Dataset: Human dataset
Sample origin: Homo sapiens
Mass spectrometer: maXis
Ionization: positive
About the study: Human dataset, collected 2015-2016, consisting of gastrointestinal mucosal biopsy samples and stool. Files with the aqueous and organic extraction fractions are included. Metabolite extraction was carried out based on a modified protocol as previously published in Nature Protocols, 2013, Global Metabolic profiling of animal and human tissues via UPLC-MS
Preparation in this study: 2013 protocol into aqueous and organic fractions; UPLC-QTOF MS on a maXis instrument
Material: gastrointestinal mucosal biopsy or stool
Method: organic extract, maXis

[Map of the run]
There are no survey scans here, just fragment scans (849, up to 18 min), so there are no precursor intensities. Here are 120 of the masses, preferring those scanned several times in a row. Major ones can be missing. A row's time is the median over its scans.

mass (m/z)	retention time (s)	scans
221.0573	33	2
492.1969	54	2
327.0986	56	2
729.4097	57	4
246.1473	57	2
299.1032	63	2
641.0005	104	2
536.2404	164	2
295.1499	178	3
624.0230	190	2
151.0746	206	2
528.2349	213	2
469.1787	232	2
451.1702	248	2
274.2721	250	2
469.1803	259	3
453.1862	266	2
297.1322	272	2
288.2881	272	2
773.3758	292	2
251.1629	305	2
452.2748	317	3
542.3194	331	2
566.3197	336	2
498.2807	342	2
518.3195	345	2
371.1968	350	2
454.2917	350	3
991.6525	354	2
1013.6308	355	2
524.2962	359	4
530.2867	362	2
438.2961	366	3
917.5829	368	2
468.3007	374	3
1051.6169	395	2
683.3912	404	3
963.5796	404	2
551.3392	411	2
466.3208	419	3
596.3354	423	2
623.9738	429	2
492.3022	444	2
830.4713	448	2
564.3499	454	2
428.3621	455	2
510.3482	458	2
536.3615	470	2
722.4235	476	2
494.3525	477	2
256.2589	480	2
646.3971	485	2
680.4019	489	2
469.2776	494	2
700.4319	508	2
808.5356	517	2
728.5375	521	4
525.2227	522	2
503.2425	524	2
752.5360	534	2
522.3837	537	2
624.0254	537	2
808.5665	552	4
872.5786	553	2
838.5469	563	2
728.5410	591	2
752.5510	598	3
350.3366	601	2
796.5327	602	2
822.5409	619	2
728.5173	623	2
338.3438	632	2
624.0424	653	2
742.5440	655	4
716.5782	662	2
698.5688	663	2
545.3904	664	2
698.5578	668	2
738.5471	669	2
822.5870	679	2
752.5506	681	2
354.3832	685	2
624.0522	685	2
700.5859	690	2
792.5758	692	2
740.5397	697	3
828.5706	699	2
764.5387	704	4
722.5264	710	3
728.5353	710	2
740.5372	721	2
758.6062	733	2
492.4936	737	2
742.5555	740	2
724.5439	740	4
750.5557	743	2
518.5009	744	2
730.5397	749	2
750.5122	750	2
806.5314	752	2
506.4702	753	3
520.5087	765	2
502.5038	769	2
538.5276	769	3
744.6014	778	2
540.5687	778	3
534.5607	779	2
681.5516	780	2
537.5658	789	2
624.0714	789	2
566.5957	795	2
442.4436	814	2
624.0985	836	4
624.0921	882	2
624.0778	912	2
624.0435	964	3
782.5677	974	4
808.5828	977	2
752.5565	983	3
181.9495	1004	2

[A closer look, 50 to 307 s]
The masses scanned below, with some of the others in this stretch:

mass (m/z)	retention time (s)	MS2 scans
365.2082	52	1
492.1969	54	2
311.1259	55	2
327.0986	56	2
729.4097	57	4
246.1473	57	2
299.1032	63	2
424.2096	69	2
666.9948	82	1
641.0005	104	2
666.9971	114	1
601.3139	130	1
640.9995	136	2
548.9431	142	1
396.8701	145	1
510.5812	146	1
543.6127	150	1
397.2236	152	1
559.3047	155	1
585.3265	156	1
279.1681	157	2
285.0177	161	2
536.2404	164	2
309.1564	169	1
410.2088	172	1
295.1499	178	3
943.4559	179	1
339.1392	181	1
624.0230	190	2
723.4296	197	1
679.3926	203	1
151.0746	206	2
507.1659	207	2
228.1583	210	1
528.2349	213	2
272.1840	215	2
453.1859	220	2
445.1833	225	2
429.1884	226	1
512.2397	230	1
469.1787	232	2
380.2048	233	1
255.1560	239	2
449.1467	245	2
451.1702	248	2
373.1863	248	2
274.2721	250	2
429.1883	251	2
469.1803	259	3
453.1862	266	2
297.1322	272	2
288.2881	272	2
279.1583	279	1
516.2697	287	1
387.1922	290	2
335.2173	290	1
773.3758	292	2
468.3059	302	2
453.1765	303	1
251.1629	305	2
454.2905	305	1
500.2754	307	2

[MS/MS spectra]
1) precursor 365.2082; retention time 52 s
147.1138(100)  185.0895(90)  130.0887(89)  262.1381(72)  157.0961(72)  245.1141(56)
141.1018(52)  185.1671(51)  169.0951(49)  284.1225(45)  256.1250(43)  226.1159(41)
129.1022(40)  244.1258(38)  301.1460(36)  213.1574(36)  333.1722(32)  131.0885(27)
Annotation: No annotation.

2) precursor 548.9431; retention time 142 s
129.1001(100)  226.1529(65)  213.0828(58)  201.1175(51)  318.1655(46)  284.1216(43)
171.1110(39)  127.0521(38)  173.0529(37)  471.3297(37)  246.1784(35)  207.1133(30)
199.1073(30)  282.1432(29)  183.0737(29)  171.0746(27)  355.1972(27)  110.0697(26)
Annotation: Unassigned.

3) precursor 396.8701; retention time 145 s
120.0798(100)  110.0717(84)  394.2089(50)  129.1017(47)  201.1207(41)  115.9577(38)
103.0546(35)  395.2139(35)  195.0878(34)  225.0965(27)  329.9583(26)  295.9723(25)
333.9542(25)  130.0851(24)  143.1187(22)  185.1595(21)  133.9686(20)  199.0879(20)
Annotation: Fragments with one fitting formula: 143.1187 C7H15N2O+, 103.0546 C8H7+.

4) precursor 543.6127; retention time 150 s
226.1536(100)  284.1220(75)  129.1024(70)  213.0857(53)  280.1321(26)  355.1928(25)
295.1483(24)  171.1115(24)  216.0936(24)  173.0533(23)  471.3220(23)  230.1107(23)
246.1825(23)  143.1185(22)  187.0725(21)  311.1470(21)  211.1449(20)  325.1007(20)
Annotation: Fragments with one fitting formula: 143.1185 C7H15N2O+.

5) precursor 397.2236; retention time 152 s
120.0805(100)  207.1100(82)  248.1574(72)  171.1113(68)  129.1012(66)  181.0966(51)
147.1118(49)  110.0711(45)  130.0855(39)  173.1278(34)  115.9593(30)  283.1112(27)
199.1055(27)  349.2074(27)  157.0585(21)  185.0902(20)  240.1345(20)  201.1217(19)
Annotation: Fragments with one fitting formula: 147.1118 C6H15N2O2+, 120.0805 C8H10N+. Commonly read as 120.0805 (phenylalanine immonium), though other structures fit.

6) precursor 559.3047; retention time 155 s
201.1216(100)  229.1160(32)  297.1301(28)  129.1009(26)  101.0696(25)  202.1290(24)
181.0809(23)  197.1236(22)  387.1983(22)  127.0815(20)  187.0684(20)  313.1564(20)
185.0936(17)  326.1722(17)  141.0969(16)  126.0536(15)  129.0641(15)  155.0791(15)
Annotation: Tentative composition C24H43N6O9+. A better scan would help confirm this.
Annotated peaks: 129.1009: C6H13N2O+; 181.0809: C5H13N2O5+; 197.1236: C5H17N4O4+; 202.1290: C7H16N5O2+; 326.1722: C15H24N3O5+

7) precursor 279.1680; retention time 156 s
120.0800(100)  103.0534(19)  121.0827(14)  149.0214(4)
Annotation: [M+H]+ of C15H22N2O3; a weak lead is 2-[[(2S)-2-amino-3-phenylpropanoyl]amino]hexanoic acid, CCCCC(NC(=O)C(N)Cc1ccccc1)C(=O)O or something close to it. Class: Carboxylic acids and derivatives.
Annotated peaks: 103.0534: C8H7+ loss of C7H16N2O3; 120.0800: C8H10N+ loss of C7H13NO3

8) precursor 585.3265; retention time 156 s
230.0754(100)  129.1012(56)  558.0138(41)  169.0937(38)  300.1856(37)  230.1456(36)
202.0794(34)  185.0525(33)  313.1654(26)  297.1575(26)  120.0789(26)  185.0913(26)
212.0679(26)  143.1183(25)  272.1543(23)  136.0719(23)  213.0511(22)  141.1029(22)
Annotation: Fragments with one fitting formula: 143.1183 C7H15N2O+, 141.1029 C7H13N2O+.

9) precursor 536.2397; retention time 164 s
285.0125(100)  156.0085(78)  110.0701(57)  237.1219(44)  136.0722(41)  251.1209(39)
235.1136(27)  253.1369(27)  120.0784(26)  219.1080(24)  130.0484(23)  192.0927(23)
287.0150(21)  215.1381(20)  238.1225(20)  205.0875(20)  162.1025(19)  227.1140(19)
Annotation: Unassigned.

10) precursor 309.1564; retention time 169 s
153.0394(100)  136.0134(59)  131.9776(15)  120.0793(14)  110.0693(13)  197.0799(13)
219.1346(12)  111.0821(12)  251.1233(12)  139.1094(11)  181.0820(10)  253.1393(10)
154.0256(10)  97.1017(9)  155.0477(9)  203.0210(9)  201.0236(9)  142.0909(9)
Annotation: Fragments with one fitting formula: 97.1017 C7H13+.

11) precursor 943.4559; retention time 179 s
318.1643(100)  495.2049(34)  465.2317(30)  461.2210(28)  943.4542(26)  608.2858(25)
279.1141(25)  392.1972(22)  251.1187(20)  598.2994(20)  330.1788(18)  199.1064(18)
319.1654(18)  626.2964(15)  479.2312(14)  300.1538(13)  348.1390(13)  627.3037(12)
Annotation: Tentative composition C45H67N8O12S+.

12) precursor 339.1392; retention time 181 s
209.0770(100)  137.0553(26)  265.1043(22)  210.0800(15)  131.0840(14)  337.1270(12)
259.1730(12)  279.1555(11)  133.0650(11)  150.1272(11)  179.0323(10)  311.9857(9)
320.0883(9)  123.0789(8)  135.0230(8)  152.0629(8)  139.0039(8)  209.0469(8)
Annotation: Neutral losses: HPO3 to 259.1730. Fragments with one fitting formula: 150.1272 C10H16N+.

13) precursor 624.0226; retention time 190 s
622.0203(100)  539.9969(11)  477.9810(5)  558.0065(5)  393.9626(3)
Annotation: Reads as inorganic or metal-containing ion. A better scan would help confirm this.

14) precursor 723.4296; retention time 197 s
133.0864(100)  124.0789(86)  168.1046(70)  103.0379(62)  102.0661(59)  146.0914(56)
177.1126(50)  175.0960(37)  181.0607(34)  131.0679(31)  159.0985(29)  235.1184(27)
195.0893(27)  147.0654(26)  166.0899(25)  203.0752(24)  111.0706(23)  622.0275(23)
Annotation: Fragments with one fitting formula: 103.0379 C4H7O3+.

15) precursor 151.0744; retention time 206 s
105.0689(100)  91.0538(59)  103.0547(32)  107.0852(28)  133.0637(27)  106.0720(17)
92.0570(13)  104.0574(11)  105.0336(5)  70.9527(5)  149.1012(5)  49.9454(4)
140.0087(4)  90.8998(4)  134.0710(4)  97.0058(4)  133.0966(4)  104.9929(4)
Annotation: Likely formula C9H10O2 ([M+H]+, ion C9H11O2+). Class: Benzene and substituted derivatives.
Structure candidates for C9H10O2 [M+H]+, most likely first: 3,5-dimethylbenzoic acid, Cc1cc(C)cc(C(=O)O)c1: 0.12; 3,4-Dimethylbenzoic acid, Cc1ccc(C(=O)O)cc1C: 0.05; 2,4-dimethylbenzoic acid, Cc1ccc(C(=O)O)c(C)c1: 0.04; none of these: 0.79
Annotated peaks: 91.0538: C7H7+ loss of C2H4O2; 103.0547: C8H7+ loss of CH4O2; 105.0336: C7H5O+ loss of C2H6O; 105.0689: C8H9+ loss of CH2O2; 107.0852: C8H11+ loss of CO2; 133.0637: C9H9O+ loss of H2O

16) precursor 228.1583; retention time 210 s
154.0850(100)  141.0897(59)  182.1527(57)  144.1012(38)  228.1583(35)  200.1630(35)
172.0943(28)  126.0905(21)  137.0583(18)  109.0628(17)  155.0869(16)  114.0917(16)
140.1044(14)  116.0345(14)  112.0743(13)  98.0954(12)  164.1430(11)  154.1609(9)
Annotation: Likely formula C12H21NO3 ([M+H]+, ion C12H22NO3+).
Annotated peaks: 98.0954: C6H12N+ loss of C6H10O3; 112.0743: C6H10NO+ loss of C6H12O2; 114.0917: C6H12NO+ loss of C6H10O2; 116.0345: C4H6NO3+ loss of C8H16; 126.0905: C7H12NO+ loss of C5H10O2; 141.0897: C8H13O2+ loss of C4H9NO; 144.1012: C7H14NO2+ loss of C5H8O; 154.0850: C8H12NO2+ loss of C4H10O; 164.1430: C11H18N+ loss of CH2O2 + H2O; 182.1527: C11H20NO+ loss of CH2O2; 200.1630: C11H22NO2+ loss of CO; 228.1583: C12H22NO3+ precursor

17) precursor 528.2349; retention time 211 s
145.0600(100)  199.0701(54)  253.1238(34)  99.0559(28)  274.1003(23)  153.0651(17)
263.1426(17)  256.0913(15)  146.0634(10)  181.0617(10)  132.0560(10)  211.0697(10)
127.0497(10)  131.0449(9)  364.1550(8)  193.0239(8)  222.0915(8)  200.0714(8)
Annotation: Likely formula C24H37N3O8S ([M+H]+, ion C24H38N3O8S+). Class: Carboxylic acids and derivatives.
Structure candidates for C24H37N3O8S [M+H]+, most likely first: CC(C)(C)c1cc(S(=O)CC(NC(=O)CCC(N)C(=O)O)C(=O)NCC(=O)O)cc(C(C)(C)C)c1O (in silico): 0.21; none of these: 0.79
Annotated peaks: 99.0559: C4H7N2O+; 127.0497: C5H7N2O2+; 131.0449: C4H7N2O3+; 132.0560: C7H6N3+; 145.0600: C5H9N2O3+; 153.0651: C7H9N2O2+; 181.0617: C8H9N2O3+; 193.0239: C8H5N2O4+; 199.0701: C8H11N2O4+; 211.0697: C9H11N2O4+; 253.1238: C14H21O2S+

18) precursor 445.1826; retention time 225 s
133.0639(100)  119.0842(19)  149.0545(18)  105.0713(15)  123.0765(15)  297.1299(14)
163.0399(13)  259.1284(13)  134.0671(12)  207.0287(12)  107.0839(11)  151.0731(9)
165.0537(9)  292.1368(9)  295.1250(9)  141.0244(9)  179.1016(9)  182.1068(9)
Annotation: Tentative composition C24H29O8+. A better scan would help confirm this.
Annotated peaks: 107.0839: C8H11+; 119.0842: C9H11+; 133.0639: C9H9O+; 163.0399: C9H7O3+; 165.0537: C9H9O3+; 207.0287: C10H7O5+; 297.1299: C15H21O6+ loss of C9H8O2

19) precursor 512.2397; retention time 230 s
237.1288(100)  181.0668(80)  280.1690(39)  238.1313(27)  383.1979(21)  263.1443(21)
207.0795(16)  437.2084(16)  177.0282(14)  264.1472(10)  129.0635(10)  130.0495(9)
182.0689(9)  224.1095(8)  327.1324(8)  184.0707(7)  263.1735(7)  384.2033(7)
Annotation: Likely formula C24H37N3O7S ([M+H]+, ion C24H38N3O7S+). Class: Carboxylic acids and derivatives.
Structure candidates for C24H37N3O7S [M+H]+, most likely first: CC(C)(C)c1cc(SCC(NC(=O)CCC(N)C(=O)O)C(=O)NCC(=O)O)cc(C(C)(C)C)c1O (in silico): 0.23; none of these: 0.77
Annotated peaks: 130.0495: C5H8NO3+; 177.0282: C8H5N2O3+; 181.0668: C10H13OS+; 224.1095: C12H18NOS+; 263.1735: C15H23N2O2+; 383.1979: C19H31N2O4S+ loss of C5H7NO3; 437.2084: C22H33N2O5S+ loss of C2H5NO2

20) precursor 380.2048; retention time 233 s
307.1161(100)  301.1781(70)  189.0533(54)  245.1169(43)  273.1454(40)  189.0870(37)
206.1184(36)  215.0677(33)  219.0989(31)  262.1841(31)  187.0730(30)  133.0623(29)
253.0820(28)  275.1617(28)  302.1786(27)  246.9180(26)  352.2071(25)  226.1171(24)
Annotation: No annotation.

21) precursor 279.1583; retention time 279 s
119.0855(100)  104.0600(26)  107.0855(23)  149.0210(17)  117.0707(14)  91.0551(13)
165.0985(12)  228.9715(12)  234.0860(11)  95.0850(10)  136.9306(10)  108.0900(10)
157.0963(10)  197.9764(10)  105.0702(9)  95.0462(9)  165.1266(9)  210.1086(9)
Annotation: Composition C16H23O4+; not identified further.
Annotated peaks: 91.0551: C7H7+ loss of C9H16O4; 95.0850: C7H11+ loss of C9H12O4; 105.0702: C8H9+ loss of C8H14O4; 107.0855: C8H11+ loss of C8H12O4; 117.0707: C9H9+ loss of C7H14O4; 119.0855: C9H11+ loss of C7H12O4; 165.1266: C11H17O+ loss of C5H6O3

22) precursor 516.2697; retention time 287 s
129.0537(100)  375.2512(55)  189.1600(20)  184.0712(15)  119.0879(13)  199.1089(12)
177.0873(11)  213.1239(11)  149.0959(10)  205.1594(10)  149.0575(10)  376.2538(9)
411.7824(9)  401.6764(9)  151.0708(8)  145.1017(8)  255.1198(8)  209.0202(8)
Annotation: Neutral losses: C2H8NO4P to 375.2512. Fragments with one fitting formula: 145.1017 C11H13+.

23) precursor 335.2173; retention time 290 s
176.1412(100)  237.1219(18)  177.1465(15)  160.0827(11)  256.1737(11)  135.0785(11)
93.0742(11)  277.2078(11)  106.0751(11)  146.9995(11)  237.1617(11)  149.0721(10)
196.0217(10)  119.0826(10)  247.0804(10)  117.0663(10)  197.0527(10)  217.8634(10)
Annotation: No confident match or formula.

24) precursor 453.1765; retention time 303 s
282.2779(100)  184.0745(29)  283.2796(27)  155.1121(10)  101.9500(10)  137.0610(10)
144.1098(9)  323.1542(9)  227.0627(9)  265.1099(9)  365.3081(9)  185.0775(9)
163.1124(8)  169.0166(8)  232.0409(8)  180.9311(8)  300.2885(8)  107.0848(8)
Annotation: Fragments with one fitting formula: 163.1124 C11H15O+.

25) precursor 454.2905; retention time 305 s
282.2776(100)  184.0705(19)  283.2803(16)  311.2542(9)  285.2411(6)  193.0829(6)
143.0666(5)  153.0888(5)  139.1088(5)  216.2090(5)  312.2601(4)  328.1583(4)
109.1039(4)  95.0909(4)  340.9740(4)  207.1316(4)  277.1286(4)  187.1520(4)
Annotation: [M+H]+ of C21H44NO7P; a weak lead is GPNAE 16:0, CCCCCCCCCCCCCCCC(=O)NCCOP(=O)(O)OCC(O)CO or something close to it. Class: Glycerophospholipids.
Structure candidates for C21H44NO7P [M+H]+, most likely first: GPNAE 16:0, CCCCCCCCCCCCCCCC(=O)NCCOP(=O)(O)OCC(O)CO: 0.46; none of these: 0.54
Annotated peaks: 282.2776: C18H36NO+ loss of C3H9O6P; 285.2411: C17H33O3+ loss of C4H12NO4P

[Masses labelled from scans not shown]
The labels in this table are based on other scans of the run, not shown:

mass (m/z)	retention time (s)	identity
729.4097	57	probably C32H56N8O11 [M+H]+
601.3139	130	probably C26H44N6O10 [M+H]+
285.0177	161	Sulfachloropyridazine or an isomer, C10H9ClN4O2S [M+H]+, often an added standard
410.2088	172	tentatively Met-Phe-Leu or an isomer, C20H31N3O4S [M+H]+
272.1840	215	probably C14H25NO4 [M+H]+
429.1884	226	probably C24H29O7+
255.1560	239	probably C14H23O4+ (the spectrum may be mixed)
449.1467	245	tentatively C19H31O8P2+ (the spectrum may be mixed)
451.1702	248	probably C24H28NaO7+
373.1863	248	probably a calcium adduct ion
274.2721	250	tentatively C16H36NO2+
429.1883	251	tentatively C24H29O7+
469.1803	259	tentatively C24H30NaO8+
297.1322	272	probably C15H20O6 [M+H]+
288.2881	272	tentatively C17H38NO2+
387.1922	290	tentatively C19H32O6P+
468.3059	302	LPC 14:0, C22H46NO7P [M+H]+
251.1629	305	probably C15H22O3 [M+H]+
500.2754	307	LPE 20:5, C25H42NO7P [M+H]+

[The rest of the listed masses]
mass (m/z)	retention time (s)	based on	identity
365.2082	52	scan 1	unknown
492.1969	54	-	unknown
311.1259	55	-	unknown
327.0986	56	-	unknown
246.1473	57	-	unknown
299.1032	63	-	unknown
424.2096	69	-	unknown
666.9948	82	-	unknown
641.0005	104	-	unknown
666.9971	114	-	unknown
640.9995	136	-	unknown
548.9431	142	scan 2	unknown
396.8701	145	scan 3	unknown
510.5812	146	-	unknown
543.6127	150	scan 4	unknown
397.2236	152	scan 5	unknown
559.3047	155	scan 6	tentatively C24H43N6O9+
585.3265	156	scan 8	unknown
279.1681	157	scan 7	tentatively 2-[[(2S)-2-amino-3-phenylpropanoyl]amino]hexanoic acid or an isomer, C15H22N2O3 [M+H]+
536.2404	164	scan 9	unknown
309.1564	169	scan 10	unknown
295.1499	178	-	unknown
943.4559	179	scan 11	tentatively C45H67N8O12S+
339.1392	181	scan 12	unknown
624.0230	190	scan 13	probably an inorganic or metal-containing ion
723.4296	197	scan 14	unknown
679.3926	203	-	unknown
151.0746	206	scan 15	probably C9H10O2 [M+H]+
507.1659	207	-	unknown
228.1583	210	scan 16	probably C12H21NO3 [M+H]+
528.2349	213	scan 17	probably C24H37N3O8S [M+H]+
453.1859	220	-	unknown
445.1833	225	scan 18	tentatively C24H29O8+
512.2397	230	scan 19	probably C24H37N3O7S [M+H]+
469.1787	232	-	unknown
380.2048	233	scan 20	unknown
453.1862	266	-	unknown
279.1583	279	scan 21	C16H23O4+
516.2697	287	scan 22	unknown
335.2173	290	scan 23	unknown
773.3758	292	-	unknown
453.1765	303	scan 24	unknown
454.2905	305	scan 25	tentatively GPNAE 16:0 or an isomer, C21H44NO7P [M+H]+